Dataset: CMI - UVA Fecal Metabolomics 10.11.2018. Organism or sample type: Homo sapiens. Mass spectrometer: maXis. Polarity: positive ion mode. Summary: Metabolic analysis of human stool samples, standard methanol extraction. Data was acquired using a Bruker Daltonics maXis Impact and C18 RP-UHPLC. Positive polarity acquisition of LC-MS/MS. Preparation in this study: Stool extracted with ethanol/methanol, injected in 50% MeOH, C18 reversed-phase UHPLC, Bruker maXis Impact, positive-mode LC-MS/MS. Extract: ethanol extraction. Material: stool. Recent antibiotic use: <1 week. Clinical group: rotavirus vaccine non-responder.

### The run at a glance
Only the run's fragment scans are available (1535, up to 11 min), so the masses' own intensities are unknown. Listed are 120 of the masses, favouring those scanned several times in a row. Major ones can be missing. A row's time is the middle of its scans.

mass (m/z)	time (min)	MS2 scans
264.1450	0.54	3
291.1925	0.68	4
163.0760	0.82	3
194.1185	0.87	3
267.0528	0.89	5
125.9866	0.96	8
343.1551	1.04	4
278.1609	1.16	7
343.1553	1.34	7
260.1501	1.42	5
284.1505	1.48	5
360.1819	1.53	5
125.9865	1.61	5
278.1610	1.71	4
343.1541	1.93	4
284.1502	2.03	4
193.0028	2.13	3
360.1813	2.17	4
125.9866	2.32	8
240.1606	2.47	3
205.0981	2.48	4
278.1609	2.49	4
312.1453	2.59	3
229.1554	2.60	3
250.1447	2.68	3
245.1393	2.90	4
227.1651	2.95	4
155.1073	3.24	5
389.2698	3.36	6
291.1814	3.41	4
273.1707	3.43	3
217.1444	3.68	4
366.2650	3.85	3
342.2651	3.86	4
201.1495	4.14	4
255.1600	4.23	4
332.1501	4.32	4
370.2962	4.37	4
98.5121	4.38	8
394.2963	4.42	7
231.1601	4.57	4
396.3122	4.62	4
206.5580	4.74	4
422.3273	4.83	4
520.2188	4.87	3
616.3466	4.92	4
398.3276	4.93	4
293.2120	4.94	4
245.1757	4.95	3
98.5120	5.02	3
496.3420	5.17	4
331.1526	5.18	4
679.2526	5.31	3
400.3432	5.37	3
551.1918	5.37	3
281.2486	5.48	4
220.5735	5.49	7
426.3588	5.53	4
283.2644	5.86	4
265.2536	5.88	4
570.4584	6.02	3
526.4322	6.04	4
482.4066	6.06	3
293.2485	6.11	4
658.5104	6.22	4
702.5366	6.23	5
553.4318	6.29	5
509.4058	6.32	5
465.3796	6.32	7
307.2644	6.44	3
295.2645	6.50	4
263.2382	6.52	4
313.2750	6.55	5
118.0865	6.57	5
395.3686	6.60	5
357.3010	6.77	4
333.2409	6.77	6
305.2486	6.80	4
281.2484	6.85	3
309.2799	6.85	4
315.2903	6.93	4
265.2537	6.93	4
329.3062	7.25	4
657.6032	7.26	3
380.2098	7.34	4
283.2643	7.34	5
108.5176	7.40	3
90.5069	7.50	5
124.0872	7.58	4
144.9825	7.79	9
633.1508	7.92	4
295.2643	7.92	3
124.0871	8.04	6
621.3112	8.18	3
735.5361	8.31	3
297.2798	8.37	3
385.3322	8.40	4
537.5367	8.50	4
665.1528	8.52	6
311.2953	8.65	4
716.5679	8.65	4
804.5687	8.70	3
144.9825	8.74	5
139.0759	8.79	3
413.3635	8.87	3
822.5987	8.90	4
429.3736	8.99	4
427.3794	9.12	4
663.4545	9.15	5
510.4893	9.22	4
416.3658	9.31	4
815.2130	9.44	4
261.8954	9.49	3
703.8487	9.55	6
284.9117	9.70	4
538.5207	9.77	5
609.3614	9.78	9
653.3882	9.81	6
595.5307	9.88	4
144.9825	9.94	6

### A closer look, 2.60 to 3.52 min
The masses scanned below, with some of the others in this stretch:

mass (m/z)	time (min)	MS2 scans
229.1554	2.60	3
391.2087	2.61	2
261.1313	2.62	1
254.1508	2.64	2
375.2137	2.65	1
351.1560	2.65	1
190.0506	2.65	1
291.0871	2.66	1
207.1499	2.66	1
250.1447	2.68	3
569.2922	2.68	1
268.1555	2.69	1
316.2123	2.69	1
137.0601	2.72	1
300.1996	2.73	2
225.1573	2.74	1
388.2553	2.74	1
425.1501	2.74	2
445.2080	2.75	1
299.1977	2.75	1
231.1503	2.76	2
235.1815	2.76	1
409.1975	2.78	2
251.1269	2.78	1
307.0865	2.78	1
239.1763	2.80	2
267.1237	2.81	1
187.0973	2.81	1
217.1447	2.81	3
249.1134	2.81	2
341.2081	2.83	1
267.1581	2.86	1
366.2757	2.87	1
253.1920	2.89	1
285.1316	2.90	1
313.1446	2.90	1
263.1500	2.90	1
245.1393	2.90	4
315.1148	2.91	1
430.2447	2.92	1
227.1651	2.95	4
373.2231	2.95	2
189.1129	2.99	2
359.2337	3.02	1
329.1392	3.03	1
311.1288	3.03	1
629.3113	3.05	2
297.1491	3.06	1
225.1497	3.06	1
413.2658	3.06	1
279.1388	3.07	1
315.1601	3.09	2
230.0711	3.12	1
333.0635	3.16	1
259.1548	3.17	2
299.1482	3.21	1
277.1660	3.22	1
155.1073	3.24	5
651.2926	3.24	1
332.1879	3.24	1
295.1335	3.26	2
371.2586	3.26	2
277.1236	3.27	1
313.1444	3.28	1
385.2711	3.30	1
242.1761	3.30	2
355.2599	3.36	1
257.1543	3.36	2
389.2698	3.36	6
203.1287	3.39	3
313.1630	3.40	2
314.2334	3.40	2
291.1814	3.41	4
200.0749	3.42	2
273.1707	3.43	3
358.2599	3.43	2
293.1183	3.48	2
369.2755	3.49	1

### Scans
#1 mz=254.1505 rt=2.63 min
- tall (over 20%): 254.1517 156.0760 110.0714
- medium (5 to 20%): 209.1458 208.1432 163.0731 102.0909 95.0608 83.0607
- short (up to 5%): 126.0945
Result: Tentatively 2-(hexanoylamino)-3-(1H-imidazol-5-yl)propanoic acid, CCCCCC(=O)NC(Cc1cnc[nH]1)C(=O)O or a related isomer (C12H19N3O3, [M+H]+). Estimated probability 0.52. Class: Carboxylic acids and derivatives. A better scan would help confirm this.
Peak formulas, by exact mass:
- 83.0607: C4H7N2+
- 95.0608: C5H7N2+
- 102.0909: C5H12NO+
- 110.0714: C5H8N3+
- 254.1517: C12H20N3O3+ precursor

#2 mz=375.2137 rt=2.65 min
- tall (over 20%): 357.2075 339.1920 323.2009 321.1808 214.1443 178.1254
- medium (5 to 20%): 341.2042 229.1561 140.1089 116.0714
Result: The ion is C17H31N2O7+. Possibly formed in the source. Estimated probability 0.96.
Peak formulas, by exact mass:
- 116.0714: C5H10NO2+
- 214.1443: C11H20NO3+
- 229.1561: C11H21N2O3+
- 321.1808: C17H25N2O4+ (loss of 3 H2O)
- 339.1920: C17H27N2O5+ (loss of 2 H2O)

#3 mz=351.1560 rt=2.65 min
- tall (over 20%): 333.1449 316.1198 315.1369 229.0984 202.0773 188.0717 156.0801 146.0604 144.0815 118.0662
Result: C17H23N2O6+; most likely C17H22N2O6 as [M+H]+. No structure assigned. Estimated probability 0.97.
Peak formulas, by exact mass:
- 118.0662: C8H8N+
- 144.0815: C10H10N+
- 146.0604: C9H8NO+
- 188.0717: C11H10NO2+
- 202.0773: C16H10+•
- 229.0984: C13H13N2O2+
- 316.1198: C17H18NO5+ (loss of H2O + NH3)
- 333.1449: C17H21N2O5+ (loss of H2O)

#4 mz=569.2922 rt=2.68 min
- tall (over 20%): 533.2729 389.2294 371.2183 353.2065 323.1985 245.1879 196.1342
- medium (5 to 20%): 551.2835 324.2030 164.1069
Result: Neutral losses: C6H12O6 to 389.2294.

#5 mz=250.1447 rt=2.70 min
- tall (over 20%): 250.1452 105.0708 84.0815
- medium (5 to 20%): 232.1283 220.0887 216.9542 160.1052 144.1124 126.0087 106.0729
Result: The ion is C14H20NO3+. Estimated probability 0.96.
Peak formulas, by exact mass:
- 84.0815: C5H10N+
- 105.0708: C8H9+
- 250.1452: C14H20NO3+ precursor

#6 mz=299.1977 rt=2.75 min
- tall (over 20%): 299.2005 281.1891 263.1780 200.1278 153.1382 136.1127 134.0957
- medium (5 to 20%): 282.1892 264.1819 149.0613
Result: Neutral losses: C6H10O4 to 153.1382. Small ions: 136.1127 C9H14N+.

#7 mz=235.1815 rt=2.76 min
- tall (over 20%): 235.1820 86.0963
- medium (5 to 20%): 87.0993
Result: C14H23N2O+; most likely C14H22N2O as [M+H]+. No structure assigned. Estimated probability 0.99.
Peak formulas, by exact mass:
- 86.0963: C5H12N+
- 235.1820: C14H23N2O+ precursor

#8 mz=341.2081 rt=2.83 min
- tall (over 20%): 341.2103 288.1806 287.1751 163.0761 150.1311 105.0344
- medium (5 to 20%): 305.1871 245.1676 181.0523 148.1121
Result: Neutral losses: 2 H2O to 305.1871, 3 H2O to 287.1751. Small ions: 148.1121 C10H14N+. Tentative formulas, best first: C17H29N2O5+, score 0.26.

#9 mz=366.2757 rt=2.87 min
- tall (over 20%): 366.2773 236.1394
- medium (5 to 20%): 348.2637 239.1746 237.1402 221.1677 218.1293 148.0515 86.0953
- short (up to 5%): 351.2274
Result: Neutral losses: H2O to 348.2637.

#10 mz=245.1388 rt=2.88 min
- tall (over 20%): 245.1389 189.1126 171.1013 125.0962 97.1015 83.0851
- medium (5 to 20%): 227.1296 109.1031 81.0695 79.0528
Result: The ion is C12H21O5+. Estimated probability 0.98.
Peak formulas, by exact mass:
- 81.0695: C6H9+
- 83.0851: C6H11+
- 97.1015: C7H13+
- 125.0962: C8H13O+
- 171.1013: C9H15O3+ (loss of C3H6O2)
- 189.1126: C9H17O4+ (loss of C3H4O)
- 245.1389: C12H21O5+ precursor

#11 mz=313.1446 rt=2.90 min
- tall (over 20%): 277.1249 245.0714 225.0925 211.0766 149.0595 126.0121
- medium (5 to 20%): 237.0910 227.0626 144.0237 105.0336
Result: Tentative composition C19H21O4+.

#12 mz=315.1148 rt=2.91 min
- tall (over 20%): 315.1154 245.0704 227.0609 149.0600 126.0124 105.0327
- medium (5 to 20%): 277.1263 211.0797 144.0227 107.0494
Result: Tentative composition C17H16FN2O3+. Estimated probability 0.53.
Peak formulas, by exact mass:
- 107.0494: C7H7O+
- 126.0124: C6H3FO2+•
- 144.0227: C6H5FO3+•
- 149.0600: C9H9O2+
- 211.0797: C14H10FN+•
- 315.1154: C17H16FN2O3+ precursor

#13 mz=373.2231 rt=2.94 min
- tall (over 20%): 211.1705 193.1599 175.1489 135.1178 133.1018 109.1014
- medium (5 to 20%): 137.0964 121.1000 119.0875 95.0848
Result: Level 2: C19H32O7 | [M+H]+ | C(CC1=C(C)CC(=O)CC1(C)C)C(C)OC1OC(CO)C(O)C(O)C1O The isomer 3,5,5-Trimethyl-4-[3-(beta-D-glucopyranosyloxy)butyl]-2-cyclohexene-1-one (CC1=CC(=O)CC(C)(C)C1CCC(C)OC1OC(CO)C(O)C(O)C1O) fits about as well.
Peak formulas, by exact mass:
- 95.0848: C7H11+
- 109.1014: C8H13+
- 133.1018: C10H13+
- 135.1178: C10H15+
- 137.0964: C9H13O+
- 175.1489: C13H19+
- 193.1599: C13H21O+
- 211.1705: C13H23O2+

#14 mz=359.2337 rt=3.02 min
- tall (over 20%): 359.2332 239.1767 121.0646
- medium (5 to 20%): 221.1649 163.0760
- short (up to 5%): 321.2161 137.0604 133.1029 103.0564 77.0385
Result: The ion is C21H31N2O3+. Estimated probability 0.93.
Peak formulas, by exact mass:
- 77.0385: C6H5+
- 121.0646: C8H9O+
- 137.0604: C8H9O2+
- 163.0760: C10H11O2+
- 221.1649: C13H21N2O+
- 239.1767: C13H23N2O2+
- 359.2332: C21H31N2O3+ precursor

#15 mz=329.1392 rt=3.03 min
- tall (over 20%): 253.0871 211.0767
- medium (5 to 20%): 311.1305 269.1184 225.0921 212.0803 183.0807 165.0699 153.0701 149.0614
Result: C19H21O5+; most likely C19H20O5 as [M+H]+. No structure assigned. Estimated probability 0.92.
Structure candidates for C19H20O5 [M+H]+, most likely first:
- O=C1CCc2ccc(O)c(c2)-c2cc(ccc2O)CC(O)C(O)C1 34%
- Casuarinondiol, O=C1CCC(O)Cc2ccc(O)c(c2)-c2cc(ccc2O)CC1O 5%
- not listed 61%
Peak formulas, by exact mass:
- 153.0701: C12H9+
- 165.0699: C13H9+
- 183.0807: C13H11O+
- 211.0767: C14H11O2+
- 225.0921: C15H13O2+
- 253.0871: C16H13O3+ (loss of C3H8O2)
- 269.1184: C17H17O3+ (loss of C2H4O2)

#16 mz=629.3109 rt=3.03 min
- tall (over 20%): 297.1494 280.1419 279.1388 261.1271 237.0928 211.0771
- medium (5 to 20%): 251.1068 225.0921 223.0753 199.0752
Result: The ion is C38H45O8+. Estimated probability 0.99.
Peak formulas, by exact mass:
- 199.0752: C13H11O2+
- 223.0753: C15H11O2+
- 225.0921: C15H13O2+
- 251.1068: C17H15O2+
- 261.1271: C19H17O+
- 279.1388: C19H19O2+
- 297.1494: C19H21O3+

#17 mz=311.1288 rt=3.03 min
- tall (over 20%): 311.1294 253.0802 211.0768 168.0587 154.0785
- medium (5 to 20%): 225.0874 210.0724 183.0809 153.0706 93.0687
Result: Comes out with scan 15, and together they fit one molecule, C19H20O5, as [M+H]+ there and [M+H-H2O]+ here. So this ion is probably C19H19O4+.

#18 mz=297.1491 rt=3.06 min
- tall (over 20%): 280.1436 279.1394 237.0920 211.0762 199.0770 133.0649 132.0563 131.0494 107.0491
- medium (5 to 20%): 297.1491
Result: The ion is C19H21O3+. Possibly formed in the source. Estimated probability 1.00.
Peak formulas, by exact mass:
- 107.0491: C7H7O+
- 131.0494: C9H7O+
- 132.0563: C9H8O+•
- 133.0649: C9H9O+
- 211.0762: C14H11O2+ (loss of C5H10O)
- 237.0920: C16H13O2+ (loss of C3H8O)
- 279.1394: C19H19O2+ (loss of H2O)
- 297.1491: C19H21O3+ precursor

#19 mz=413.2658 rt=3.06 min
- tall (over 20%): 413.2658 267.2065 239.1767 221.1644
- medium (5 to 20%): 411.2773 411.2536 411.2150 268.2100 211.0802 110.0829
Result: Neutral losses: C6H10O4 to 267.2065.

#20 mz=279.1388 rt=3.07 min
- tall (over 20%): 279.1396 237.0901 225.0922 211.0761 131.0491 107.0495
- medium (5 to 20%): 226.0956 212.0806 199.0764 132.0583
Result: The ion is C19H19O2+. Possibly formed in the source. Estimated probability 0.99.
Peak formulas, by exact mass:
- 107.0495: C7H7O+
- 131.0491: C9H7O+
- 199.0764: C13H11O2+ (loss of C6H8)
- 211.0761: C14H11O2+ (loss of C5H8)
- 225.0922: C15H13O2+ (loss of C4H6)
- 279.1396: C19H19O2+ precursor

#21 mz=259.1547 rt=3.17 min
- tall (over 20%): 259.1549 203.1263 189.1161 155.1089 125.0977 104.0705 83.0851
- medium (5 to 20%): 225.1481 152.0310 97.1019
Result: Tentative composition C13H23O5+. This ion alone may not settle the call.

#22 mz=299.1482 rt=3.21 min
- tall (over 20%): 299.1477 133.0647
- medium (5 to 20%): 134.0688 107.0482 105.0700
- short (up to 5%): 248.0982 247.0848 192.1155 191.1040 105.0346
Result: C13H24NaO6+; most likely C13H24O6 as [M+Na]+. No structure assigned. This ion alone may not settle the call. Estimated probability 0.73.
Peak formulas, by exact mass:
- 105.0346: C7H5O+
- 105.0700: C8H9+
- 133.0647: C9H9O+
- 191.1040: C10H16NaO2+
- 192.1155: C12H16O2+•
- 299.1477: C13H24NaO6+ precursor

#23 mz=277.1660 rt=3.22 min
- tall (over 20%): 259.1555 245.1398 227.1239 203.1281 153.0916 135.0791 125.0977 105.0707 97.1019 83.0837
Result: Elutes with scan 22, and together they fit one molecule, C13H24O6, as [M+Na]+ there and [M+H]+ here. That would make the ion C13H25O6+.

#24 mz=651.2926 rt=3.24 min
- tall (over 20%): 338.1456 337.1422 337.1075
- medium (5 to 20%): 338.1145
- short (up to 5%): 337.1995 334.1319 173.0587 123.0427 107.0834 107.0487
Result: The ion is C38H44NaO8+. Estimated probability 0.93.
Peak formulas, by exact mass:
- 107.0487: C7H7O+
- 337.1075: C20H17O5+
- 337.1422: C19H22NaO4+

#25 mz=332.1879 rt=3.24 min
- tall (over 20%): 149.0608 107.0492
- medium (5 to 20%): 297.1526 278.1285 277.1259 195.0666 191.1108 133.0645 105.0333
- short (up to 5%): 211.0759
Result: Tentative composition C19H26NO4+. This ion alone may not settle the call. Estimated probability 0.66.
Peak formulas, by exact mass:
- 105.0333: C7H5O+
- 107.0492: C7H7O+
- 133.0645: C9H9O+
- 149.0608: C9H9O2+
- 195.0666: C10H11O4+

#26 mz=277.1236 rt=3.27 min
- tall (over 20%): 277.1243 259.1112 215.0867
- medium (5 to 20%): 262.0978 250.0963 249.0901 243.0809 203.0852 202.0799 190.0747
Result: Tentative composition C19H17O2+.

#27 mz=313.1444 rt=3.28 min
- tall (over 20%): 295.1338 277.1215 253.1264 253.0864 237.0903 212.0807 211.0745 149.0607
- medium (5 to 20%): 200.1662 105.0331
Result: Tentative composition C19H21O4+. This ion alone may not settle the call.

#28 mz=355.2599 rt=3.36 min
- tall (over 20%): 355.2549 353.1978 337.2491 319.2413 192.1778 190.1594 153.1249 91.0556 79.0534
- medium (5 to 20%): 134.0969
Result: Tentative composition C19H35N2O4+.

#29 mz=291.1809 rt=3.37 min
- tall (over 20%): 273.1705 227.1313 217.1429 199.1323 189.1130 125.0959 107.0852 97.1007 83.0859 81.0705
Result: C14H27O6+; most likely C14H26O6 as [M+H]+. No structure assigned. Estimated probability 0.94.
Structure candidates for C14H26O6 [M+H]+, most likely first:
- 9-O-(2,3-dihydroxypropyl) 1-O-ethyl nonanedioate, CCOC(=O)CCCCCCCC(=O)OCC(O)CO (in silico) 18%
- not listed 82%
Peak formulas, by exact mass:
- 81.0705: C6H9+
- 83.0859: C6H11+
- 97.1007: C7H13+
- 107.0852: C8H11+
- 125.0959: C8H13O+
- 189.1130: C9H17O4+
- 217.1429: C11H21O4+ (loss of C3H6O2)
- 273.1705: C14H25O5+ (loss of H2O)

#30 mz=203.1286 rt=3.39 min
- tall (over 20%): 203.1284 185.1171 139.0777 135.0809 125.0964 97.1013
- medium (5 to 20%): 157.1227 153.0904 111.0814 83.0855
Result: C10H19O4+; most likely C10H18O4 as [M+H]+. No structure assigned. Estimated probability 0.95.
Structure candidates for C10H18O4 [M+H]+, most likely first:
- COC(=O)CCCCCCCC(=O)O 48%
- Sebacic acid, O=C(O)CCCCCCCCC(=O)O 19%
- not listed 33%
Peak formulas, by exact mass:
- 83.0855: C6H11+
- 97.1013: C7H13+
- 111.0814: C7H11O+ (loss of C3H8O3)
- 125.0964: C8H13O+ (loss of C2H6O3)
- 135.0809: C9H11O+
- 153.0904: C9H13O2+
- 157.1227: C9H17O2+ (loss of CH2O2)
- 185.1171: C10H17O3+ (loss of H2O)
- 203.1284: C10H19O4+ precursor

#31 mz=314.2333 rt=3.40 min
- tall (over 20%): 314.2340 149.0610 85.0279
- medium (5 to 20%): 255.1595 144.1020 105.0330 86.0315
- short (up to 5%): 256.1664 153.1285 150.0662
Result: CAR 10:1, C17H31NO4, [M+H]+; acylcarnitine by its class-specific fragments.
Peak formulas, by exact mass:
- 85.0279: C4H5O2+
- 105.0330: C7H5O+
- 144.1020: C7H14NO2+
- 149.0610: C9H9O2+
- 255.1595: C14H23O4+ (loss of C3H9N)
- 314.2340: C17H32NO4+ precursor

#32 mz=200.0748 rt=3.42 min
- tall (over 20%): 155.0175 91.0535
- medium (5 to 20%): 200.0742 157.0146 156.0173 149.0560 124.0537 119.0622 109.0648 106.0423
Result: The ion is C9H14NO2S+. A better scan would help confirm this.

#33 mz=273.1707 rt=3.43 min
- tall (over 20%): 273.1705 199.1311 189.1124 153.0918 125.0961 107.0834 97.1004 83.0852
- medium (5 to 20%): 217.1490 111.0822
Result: Appears at about the same time as scan 29, and together they fit one molecule, C14H26O6, as [M+H]+ there and [M+H-H2O]+ here. That would make the ion C14H25O5+.

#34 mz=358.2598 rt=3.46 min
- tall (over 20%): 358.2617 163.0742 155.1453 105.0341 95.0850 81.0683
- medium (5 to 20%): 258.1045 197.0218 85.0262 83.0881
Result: Tentative composition C19H36NO5+. A better scan would help confirm this.

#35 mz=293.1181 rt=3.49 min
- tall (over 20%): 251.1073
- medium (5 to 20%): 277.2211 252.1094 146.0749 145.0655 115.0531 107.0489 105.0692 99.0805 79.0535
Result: C19H17O3+; most likely C19H16O3 as [M+H]+. No structure assigned. Estimated probability 0.77.
Peak formulas, by exact mass:
- 79.0535: C6H7+
- 105.0692: C8H9+
- 107.0489: C7H7O+
- 145.0655: C10H9O+
- 251.1073: C17H15O2+ (loss of C2H2O)

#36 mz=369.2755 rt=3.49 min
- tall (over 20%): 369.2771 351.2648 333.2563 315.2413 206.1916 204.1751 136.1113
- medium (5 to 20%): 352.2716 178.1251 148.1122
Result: Tentative composition C20H37N2O4+. Estimated probability 0.80.
Peak formulas, by exact mass:
- 148.1122: C10H14N+
- 204.1751: C14H22N+
- 206.1916: C14H24N+
- 351.2648: C20H35N2O3+ (loss of H2O)
- 352.2716: C20H36N2O3+•
- 369.2771: C20H37N2O4+ precursor

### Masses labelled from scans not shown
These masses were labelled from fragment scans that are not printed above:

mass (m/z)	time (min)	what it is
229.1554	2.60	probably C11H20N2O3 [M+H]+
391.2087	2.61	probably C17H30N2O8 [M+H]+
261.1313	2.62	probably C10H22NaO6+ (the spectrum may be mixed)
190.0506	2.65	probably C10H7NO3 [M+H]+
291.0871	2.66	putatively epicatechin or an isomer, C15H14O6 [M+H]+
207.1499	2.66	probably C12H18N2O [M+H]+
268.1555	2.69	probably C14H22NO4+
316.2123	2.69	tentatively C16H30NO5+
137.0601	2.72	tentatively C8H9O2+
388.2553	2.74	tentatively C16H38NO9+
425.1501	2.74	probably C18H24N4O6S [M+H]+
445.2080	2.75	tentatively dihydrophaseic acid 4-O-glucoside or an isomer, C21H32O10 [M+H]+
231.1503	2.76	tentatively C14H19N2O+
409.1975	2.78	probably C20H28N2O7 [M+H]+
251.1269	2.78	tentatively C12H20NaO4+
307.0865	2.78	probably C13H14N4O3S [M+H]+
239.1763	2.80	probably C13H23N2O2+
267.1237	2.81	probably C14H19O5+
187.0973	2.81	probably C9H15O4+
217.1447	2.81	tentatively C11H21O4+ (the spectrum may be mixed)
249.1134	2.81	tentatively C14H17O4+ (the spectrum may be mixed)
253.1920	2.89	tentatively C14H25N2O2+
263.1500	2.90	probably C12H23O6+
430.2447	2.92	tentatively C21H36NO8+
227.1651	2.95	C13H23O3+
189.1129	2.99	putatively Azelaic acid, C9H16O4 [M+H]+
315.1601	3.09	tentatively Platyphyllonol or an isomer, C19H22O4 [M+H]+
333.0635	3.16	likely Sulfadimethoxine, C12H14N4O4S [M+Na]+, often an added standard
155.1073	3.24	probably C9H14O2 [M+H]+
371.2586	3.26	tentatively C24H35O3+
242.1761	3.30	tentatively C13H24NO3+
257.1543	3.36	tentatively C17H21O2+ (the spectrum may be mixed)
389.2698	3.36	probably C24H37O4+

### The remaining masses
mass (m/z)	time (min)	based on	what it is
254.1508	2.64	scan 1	tentatively 2-(hexanoylamino)-3-(1H-imidazol-5-yl)propanoic acid or an isomer, C12H19N3O3 [M+H]+
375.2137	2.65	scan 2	C17H31N2O7+
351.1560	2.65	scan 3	probably C17H22N2O6 [M+H]+
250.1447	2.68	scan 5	C14H20NO3+
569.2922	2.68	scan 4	not assigned
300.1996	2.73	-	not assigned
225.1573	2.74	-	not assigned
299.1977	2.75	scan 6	not assigned
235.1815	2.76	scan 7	probably C14H22N2O [M+H]+
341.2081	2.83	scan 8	not assigned
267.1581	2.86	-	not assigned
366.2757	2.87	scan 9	not assigned
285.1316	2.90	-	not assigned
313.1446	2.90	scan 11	tentatively C19H21O4+
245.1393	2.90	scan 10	C12H21O5+
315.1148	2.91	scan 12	tentatively C17H16FN2O3+
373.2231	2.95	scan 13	putatively CC1=C(CCC(C)OC2OC(CO)C(O)C(O)C2O)C(C)(C)CC(=O)C1 or an isomer, C19H32O7 [M+H]+
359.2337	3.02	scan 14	C21H31N2O3+
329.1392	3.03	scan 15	probably C19H20O5 [M+H]+
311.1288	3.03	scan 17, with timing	probably [M+H-H2O]+ of the molecule that gives 329.1392 (C19H20O5)
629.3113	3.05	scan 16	C38H45O8+
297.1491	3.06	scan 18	C19H21O3+
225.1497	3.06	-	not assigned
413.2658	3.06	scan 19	not assigned
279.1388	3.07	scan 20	C19H19O2+
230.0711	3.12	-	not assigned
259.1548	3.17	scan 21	tentatively C13H23O5+
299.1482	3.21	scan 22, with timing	probably [M+Na]+ of the molecule that gives 277.1660 (C13H24O6)
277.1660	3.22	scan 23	probably C13H24O6 [M+H]+
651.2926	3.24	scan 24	C38H44NaO8+
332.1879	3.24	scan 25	tentatively C19H26NO4+
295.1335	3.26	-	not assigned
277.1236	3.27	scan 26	tentatively C19H17O2+
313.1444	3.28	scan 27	tentatively C19H21O4+
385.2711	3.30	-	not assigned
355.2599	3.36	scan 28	tentatively C19H35N2O4+
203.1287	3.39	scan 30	probably C10H18O4 [M+H]+
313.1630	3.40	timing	probably [M+Na]+ of the molecule that gives 291.1814 (C14H26O6)
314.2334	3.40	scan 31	CAR 10:1, C17H31NO4 [M+H]+
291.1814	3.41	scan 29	probably C14H26O6 [M+H]+
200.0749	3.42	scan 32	probably C9H14NO2S+
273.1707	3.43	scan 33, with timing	probably [M+H-H2O]+ of the molecule that gives 291.1814 (C14H26O6)
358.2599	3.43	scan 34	tentatively C19H36NO5+
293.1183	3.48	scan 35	probably C19H16O3 [M+H]+
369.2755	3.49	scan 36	tentatively C20H37N2O4+

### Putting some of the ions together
- At 3.03 min, 2 masses probably come from one molecule, C19H20O5: 329.1392 [M+H]+ and 311.1288 [M+H-H2O]+.
- At 3.22 min, 2 masses probably come from one molecule, C13H24O6: 277.1660 [M+H]+ and 299.1482 [M+Na]+.
- At 3.41 min, 3 masses probably come from one molecule, C14H26O6: 291.1814 [M+H]+, 313.1630 [M+Na]+ and 273.1707 [M+H-H2O]+.